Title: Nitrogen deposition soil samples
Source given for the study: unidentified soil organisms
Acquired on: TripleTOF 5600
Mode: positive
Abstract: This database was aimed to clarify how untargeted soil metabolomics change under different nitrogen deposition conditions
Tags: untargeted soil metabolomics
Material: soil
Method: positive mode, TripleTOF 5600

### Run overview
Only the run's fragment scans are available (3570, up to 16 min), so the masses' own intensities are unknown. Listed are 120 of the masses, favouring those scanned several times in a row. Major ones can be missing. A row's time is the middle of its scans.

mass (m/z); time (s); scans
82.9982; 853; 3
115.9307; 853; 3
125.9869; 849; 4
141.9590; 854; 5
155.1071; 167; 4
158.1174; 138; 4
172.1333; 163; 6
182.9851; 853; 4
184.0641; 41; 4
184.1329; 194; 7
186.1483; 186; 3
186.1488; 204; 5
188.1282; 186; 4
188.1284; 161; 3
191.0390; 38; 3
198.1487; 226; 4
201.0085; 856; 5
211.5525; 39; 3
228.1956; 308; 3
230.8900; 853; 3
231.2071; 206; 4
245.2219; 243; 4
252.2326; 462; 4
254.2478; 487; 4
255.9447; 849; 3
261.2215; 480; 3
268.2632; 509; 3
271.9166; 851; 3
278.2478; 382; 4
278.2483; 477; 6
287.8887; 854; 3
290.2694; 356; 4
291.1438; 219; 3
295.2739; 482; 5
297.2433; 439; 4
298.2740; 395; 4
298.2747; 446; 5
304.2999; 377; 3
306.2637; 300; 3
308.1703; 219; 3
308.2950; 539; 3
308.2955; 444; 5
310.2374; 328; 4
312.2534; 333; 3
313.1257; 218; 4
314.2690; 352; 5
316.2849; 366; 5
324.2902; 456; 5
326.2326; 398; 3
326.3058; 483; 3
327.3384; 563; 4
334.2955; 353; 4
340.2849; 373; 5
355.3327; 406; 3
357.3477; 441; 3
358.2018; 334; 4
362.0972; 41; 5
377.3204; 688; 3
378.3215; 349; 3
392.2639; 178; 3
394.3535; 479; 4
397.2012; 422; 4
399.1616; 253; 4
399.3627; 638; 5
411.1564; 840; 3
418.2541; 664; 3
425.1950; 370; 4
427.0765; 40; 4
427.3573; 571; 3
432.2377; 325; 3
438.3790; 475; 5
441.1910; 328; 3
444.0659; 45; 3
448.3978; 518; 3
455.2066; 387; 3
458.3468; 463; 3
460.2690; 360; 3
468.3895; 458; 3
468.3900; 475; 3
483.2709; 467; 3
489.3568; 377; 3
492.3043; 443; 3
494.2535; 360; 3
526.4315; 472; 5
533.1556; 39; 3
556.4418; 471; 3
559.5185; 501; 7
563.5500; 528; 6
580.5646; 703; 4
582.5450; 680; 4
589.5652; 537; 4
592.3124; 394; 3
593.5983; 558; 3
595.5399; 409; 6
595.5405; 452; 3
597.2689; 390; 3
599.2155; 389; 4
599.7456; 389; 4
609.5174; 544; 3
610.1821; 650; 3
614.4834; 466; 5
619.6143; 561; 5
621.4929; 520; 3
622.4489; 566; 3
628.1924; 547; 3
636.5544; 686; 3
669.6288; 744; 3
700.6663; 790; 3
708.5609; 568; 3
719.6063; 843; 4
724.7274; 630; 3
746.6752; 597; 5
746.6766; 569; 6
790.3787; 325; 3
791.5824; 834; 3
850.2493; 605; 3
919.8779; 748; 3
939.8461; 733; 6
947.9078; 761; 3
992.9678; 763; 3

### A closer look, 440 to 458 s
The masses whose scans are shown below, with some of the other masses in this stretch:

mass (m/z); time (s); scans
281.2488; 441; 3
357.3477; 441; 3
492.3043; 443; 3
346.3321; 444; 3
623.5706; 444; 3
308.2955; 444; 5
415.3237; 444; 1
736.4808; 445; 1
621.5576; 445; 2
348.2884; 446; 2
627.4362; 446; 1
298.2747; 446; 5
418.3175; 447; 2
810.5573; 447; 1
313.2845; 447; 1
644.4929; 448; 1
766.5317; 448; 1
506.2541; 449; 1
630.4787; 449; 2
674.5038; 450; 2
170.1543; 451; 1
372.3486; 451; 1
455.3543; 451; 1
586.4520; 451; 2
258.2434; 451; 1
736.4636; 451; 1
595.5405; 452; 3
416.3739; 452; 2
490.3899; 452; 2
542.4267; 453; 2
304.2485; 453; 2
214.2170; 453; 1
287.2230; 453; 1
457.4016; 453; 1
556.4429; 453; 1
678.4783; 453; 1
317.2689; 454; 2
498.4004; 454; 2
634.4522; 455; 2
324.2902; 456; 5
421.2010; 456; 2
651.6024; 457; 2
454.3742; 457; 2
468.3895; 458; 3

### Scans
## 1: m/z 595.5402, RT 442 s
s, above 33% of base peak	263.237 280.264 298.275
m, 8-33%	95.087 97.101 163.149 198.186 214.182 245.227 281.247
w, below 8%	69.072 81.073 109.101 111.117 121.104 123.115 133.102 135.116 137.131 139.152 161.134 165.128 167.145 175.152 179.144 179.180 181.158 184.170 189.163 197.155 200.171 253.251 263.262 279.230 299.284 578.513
The ion is C36H71N2O4+. Estimated probability 0.99.
Annotated peaks: 95.087 C7H11+; 97.101 C7H13+; 109.101 C8H13+; 111.117 C8H15+; 133.102 C10H13+; 135.116 C10H15+; 161.134 C12H17+; 163.149 C12H19+; 165.128 C11H17O+; 179.144 C12H19O+; 179.180 C13H23+; 181.158 C12H21O+; 184.170 C11H22NO+; 189.163 C14H21+; 197.155 C12H21O2+; 198.186 C12H24NO+; 245.227 C18H29+; 253.251 C17H33O+; 263.237 C18H31O+; 280.264 C18H34NO+; 281.247 C18H33O2+; 298.275 C18H36NO2+; 578.513 C36H68NO4+ (NH3 lost)

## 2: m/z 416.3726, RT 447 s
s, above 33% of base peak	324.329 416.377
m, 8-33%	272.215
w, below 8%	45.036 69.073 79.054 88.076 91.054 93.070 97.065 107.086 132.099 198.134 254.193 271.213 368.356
Formula candidates: C24H50NO4+, score 0.65. Assuming C24H50NO4+: assigned ions: 324.329 C21H42NO+, 107.086 C8H11+, 93.070 C7H9+, 91.054 C7H7+. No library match.

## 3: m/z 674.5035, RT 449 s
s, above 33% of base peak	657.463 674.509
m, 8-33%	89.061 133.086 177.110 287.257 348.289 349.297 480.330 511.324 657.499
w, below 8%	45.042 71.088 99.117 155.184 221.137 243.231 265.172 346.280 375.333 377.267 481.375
Tentative composition C33H72NO12+. The call may need more than this one scan.

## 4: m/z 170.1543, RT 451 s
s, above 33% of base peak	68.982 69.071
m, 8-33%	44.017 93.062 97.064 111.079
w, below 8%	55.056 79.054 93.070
The ion is C10H20NO+. Some main peaks are unassigned, so the spectrum may be mixed.

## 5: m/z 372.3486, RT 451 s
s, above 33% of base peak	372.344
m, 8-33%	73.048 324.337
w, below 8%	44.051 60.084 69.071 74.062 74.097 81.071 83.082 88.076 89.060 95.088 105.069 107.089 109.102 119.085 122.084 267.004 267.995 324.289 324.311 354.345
The ion is C22H46NO3+. This scan alone may not settle the call.

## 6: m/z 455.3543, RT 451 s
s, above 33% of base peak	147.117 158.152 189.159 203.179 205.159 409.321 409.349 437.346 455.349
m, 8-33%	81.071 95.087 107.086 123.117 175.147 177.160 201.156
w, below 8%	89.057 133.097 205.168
The ion is C30H47O3+. Estimated probability 0.98. Likely class: Prenol lipids.
Annotated peaks: 81.071 C6H9+; 95.087 C7H11+; 107.086 C8H11+; 123.117 C9H15+; 147.117 C11H15+; 175.147 C13H19+; 203.179 C15H23+; 205.159 C14H21O+; 409.349 C29H45O+ (CH2O2 lost); 437.346 C30H45O2+ (H2O lost); 455.349 precursor

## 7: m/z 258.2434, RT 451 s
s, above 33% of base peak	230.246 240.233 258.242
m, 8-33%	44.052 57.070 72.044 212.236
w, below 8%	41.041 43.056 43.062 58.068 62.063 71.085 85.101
Ion C15H32NO2+, likely [M+H]+ of C15H31NO2; structure open. Estimated probability 0.92. Likely class: Carboxylic acids and derivatives.
Annotated peaks: 43.056 C3H7+; 57.070 C4H9+; 71.085 C5H11+; 72.044 C3H6NO+; 85.101 C6H13+; 212.236 C14H30N+ (CH2O2 lost); 230.246 C14H32NO+ (CO lost); 240.233 C15H30NO+ (H2O lost); 258.242 precursor
Possible structures for C15H31NO2 [M+H]+ (probability): CCCCCCCCCCCCN(C=O)CCO (in silico) 0.20; not listed 0.80

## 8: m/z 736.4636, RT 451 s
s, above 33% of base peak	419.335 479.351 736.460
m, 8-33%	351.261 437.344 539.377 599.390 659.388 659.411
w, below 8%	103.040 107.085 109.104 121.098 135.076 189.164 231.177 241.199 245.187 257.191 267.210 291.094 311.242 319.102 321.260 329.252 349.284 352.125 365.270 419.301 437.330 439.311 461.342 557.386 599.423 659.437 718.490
The ion is C40H66NO11+. Estimated probability 0.98.
Annotated peaks: 103.040 C4H7O3+; 107.085 C8H11+; 189.164 C14H21+; 257.191 C18H25O+; 267.210 C20H27+; 291.094 C8H19O11+; 352.125 C13H22NO10+; 365.270 C22H37O4+; 479.351 C32H47O3+; 599.390 C36H55O7+; 659.411 C38H59O9+ (C2H7NO2 lost); 736.460 precursor

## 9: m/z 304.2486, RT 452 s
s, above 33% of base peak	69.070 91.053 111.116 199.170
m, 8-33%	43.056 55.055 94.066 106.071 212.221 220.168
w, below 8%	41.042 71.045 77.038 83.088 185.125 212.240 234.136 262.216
The ion is C16H34NO4+. Estimated probability 0.99.
Annotated peaks: 43.056 C3H7+; 55.055 C4H7+; 69.070 C5H9+; 91.053 C7H7+; 111.116 C8H15+; 199.170 C12H23O2+; 220.168 C14H22NO+

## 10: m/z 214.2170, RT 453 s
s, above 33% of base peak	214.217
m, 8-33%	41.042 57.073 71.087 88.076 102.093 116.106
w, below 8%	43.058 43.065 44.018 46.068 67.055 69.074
The ion is C13H28NO+. This scan alone may not settle the call.

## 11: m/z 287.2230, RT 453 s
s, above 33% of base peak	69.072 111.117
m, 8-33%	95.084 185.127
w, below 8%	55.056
[M+H]+ of C16H30O4, probably 2,2,4-Trimethyl-1,3-pentadienol diisobutyrate, CC(C)C(=O)OCC(C)(C)C(OC(=O)C(C)C)C(C)C.

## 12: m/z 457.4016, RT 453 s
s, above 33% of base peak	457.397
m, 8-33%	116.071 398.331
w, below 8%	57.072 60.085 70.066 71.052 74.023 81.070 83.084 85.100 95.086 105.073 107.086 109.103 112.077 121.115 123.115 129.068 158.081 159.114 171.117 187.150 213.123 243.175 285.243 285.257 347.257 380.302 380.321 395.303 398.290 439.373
The ion is C26H53N2O4+. This scan alone may not settle the call.

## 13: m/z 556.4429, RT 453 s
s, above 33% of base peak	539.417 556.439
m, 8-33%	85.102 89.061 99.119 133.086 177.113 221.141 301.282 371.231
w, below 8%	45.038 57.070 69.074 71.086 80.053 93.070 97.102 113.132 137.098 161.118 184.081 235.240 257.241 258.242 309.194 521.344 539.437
Tentatively Octaethylene glycol monododecyl ether, CCCCCCCCCCCCOCCOCCOCCOCCOCCOCCOCCOCCO or a related isomer (C28H58O9, [M+NH4]+). Estimated probability 0.58. Likely class: Organooxygen compounds.
Annotated peaks: 85.102 C6H13+; 89.061 C4H9O2+; 93.070 C7H9+; 97.102 C7H13+; 113.132 C8H17+; 133.086 C6H13O3+; 161.118 C8H17O3+; 177.113 C8H17O4+; 184.081 C5H14NO6+; 258.242 C15H32NO2+; 371.231 C16H35O9+; 539.417 C28H59O9+ (NH3 lost); 556.439 precursor

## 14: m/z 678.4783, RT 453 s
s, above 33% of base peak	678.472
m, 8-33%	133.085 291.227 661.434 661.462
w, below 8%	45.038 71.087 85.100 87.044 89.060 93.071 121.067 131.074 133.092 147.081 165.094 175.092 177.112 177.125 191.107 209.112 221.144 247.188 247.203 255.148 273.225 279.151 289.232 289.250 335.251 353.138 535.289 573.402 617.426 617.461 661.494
Ion C35H68NO11+, likely [M+NH4]+ of C35H64O11; structure open.

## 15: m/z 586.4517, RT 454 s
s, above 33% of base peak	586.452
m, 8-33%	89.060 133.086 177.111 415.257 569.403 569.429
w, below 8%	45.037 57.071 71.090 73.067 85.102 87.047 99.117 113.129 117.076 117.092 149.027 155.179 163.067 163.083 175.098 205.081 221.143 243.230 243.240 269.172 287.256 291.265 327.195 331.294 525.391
Ion C29H64NO10+, likely [M+NH4]+ of C29H60O10; structure open. Estimated probability 0.92. Likely class: Organooxygen compounds.
Annotated peaks: 57.071 C4H9+; 85.102 C6H13+; 89.060 C4H9O2+; 99.117 C7H15+; 117.092 C6H13O2+; 133.086 C6H13O3+; 175.098 C8H15O4+; 177.111 C8H17O4+; 243.230 C15H31O2+; 287.256 C17H35O3+; 415.257 C18H39O10+; 569.429 C29H61O10+ (NH3 lost); 586.452 precursor
Possible structures for C29H60O10 [M+NH4]+ (probability): CCCCCCCCCCCOCCOCCOCCOCCOCCOCCOCCOCCOCCO 0.49; not listed 0.51

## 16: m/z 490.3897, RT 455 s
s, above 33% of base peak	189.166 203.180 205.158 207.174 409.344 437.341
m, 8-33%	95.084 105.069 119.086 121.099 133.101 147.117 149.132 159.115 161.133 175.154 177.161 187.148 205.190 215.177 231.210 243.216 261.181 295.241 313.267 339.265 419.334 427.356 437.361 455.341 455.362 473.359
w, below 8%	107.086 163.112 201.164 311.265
Ion C30H52NO4+, likely [M+NH4]+ of C30H48O4; structure open. Estimated probability 0.92. Likely class: Prenol lipids.
Annotated peaks: 105.069 C8H9+; 107.086 C8H11+; 119.086 C9H11+; 133.101 C10H13+; 147.117 C11H15+; 149.132 C11H17+; 161.133 C12H17+; 163.112 C11H15O+; 187.148 C14H19+; 189.166 C14H21+; 201.164 C15H21+; 203.180 C15H23+; 205.158 C14H21O+; 207.174 C14H23O+; 231.210 C17H27+; 409.344 C29H45O+; 419.334 C30H43O+; 427.356 C29H47O2+ (CH5NO2 lost); 437.341 C30H45O2+ (2 H2O + NH3 lost); 437.361 C27H49O4+ (C3H3N lost); 473.359 C30H49O4+ (NH3 lost)
Possible structures for C30H48O4 [M+NH4]+ (probability): Maslinic acid, CC1(C)CCC2(C(=O)O)CCC3(C)C(=CCC4C5(C)CC(O)C(O)C(C)(C)C5CCC43C)C2C1 0.12; Corosolic acid, CC1CCC2(C(=O)O)CCC3(C)C(=CCC4C5(C)CC(O)C(O)C(C)(C)C5CCC43C)C2C1C 0.10; not listed 0.78

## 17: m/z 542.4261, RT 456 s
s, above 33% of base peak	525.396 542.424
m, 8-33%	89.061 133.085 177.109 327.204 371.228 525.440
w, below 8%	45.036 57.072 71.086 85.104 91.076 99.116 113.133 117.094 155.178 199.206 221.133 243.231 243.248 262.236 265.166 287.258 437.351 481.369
Tentative composition C27H60NO9+. This scan alone may not settle the call. Estimated probability 0.70.
Annotated peaks: 89.061 C4H9O2+; 99.116 C7H15+; 133.085 C6H13O3+; 155.178 C11H23+; 221.133 C17H17+; 262.236 C14H32NO3+; 265.166 C12H25O6+; 287.258 C17H35O3+; 327.204 C14H31O8+; 371.228 C16H35O9+; 525.396 C27H57O9+ (NH3 lost); 542.424 precursor
Possible structures for C27H56O9 [M+NH4]+ (probability): CCCCCCCCCCCOCCOCCOCCOCCOCCOCCOCCOCCO 0.22; not listed 0.78

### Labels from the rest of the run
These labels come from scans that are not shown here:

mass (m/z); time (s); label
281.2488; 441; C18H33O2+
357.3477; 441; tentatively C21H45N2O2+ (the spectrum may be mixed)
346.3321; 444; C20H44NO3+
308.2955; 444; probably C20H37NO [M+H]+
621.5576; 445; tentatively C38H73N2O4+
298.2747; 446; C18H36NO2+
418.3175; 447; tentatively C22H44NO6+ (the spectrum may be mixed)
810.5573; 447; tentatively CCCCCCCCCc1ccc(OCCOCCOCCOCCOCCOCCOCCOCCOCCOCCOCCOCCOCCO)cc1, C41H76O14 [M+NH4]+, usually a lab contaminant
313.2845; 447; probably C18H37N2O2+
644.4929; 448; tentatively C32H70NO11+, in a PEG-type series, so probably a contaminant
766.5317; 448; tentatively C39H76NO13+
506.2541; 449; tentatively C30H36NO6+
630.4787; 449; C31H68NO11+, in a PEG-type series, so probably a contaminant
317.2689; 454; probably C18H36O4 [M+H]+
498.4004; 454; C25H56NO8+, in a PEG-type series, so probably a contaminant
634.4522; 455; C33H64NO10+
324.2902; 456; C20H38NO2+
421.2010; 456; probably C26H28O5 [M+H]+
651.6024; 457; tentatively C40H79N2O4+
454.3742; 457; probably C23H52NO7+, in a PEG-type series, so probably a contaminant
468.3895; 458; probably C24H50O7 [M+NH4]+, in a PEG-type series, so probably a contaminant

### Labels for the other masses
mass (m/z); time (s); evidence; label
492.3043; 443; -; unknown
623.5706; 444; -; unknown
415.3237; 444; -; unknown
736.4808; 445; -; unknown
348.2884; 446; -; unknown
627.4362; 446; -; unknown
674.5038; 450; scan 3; tentatively C33H72NO12+, in a PEG-type series, so probably a contaminant
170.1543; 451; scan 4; probably C10H20NO+ (the spectrum may be mixed)
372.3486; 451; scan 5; probably C22H46NO3+
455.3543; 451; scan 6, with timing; probably [M+H-H2O]+ of the molecule that gives 490.3899 (C30H48O4)
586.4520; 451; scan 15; probably C29H60O10 [M+NH4]+, in a PEG-type series, so probably a contaminant
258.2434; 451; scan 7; probably C15H31NO2 [M+H]+
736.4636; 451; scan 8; C40H66NO11+
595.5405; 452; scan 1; C36H71N2O4+
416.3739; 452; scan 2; unknown
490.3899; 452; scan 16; probably C30H48O4 [M+NH4]+
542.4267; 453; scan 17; tentatively C27H60NO9+, in a PEG-type series, so probably a contaminant
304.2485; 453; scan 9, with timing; probably [M+NH4]+ of the molecule that gives 287.2230 (C16H30O4), usually a lab contaminant
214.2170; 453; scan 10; probably C13H28NO+
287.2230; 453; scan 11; likely 2,2,4-Trimethyl-1,3-pentadienol diisobutyrate, C16H30O4 [M+H]+, usually a lab contaminant
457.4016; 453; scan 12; probably C26H53N2O4+
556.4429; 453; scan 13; tentatively Octaethylene glycol monododecyl ether or an isomer, C28H58O9 [M+NH4]+, usually a lab contaminant
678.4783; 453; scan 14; probably C35H64O11 [M+NH4]+

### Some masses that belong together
- At 452 s, 2 masses probably come from one molecule, C30H48O4: 490.3899 [M+NH4]+ and 455.3543 [M+H-H2O]+.
- At 453 s, 2 masses probably come from one molecule, likely 2,2,4-Trimethyl-1,3-pentadienol diisobutyrate (C16H30O4), usually a lab contaminant: 287.2230 [M+H]+ and 304.2485 [M+NH4]+.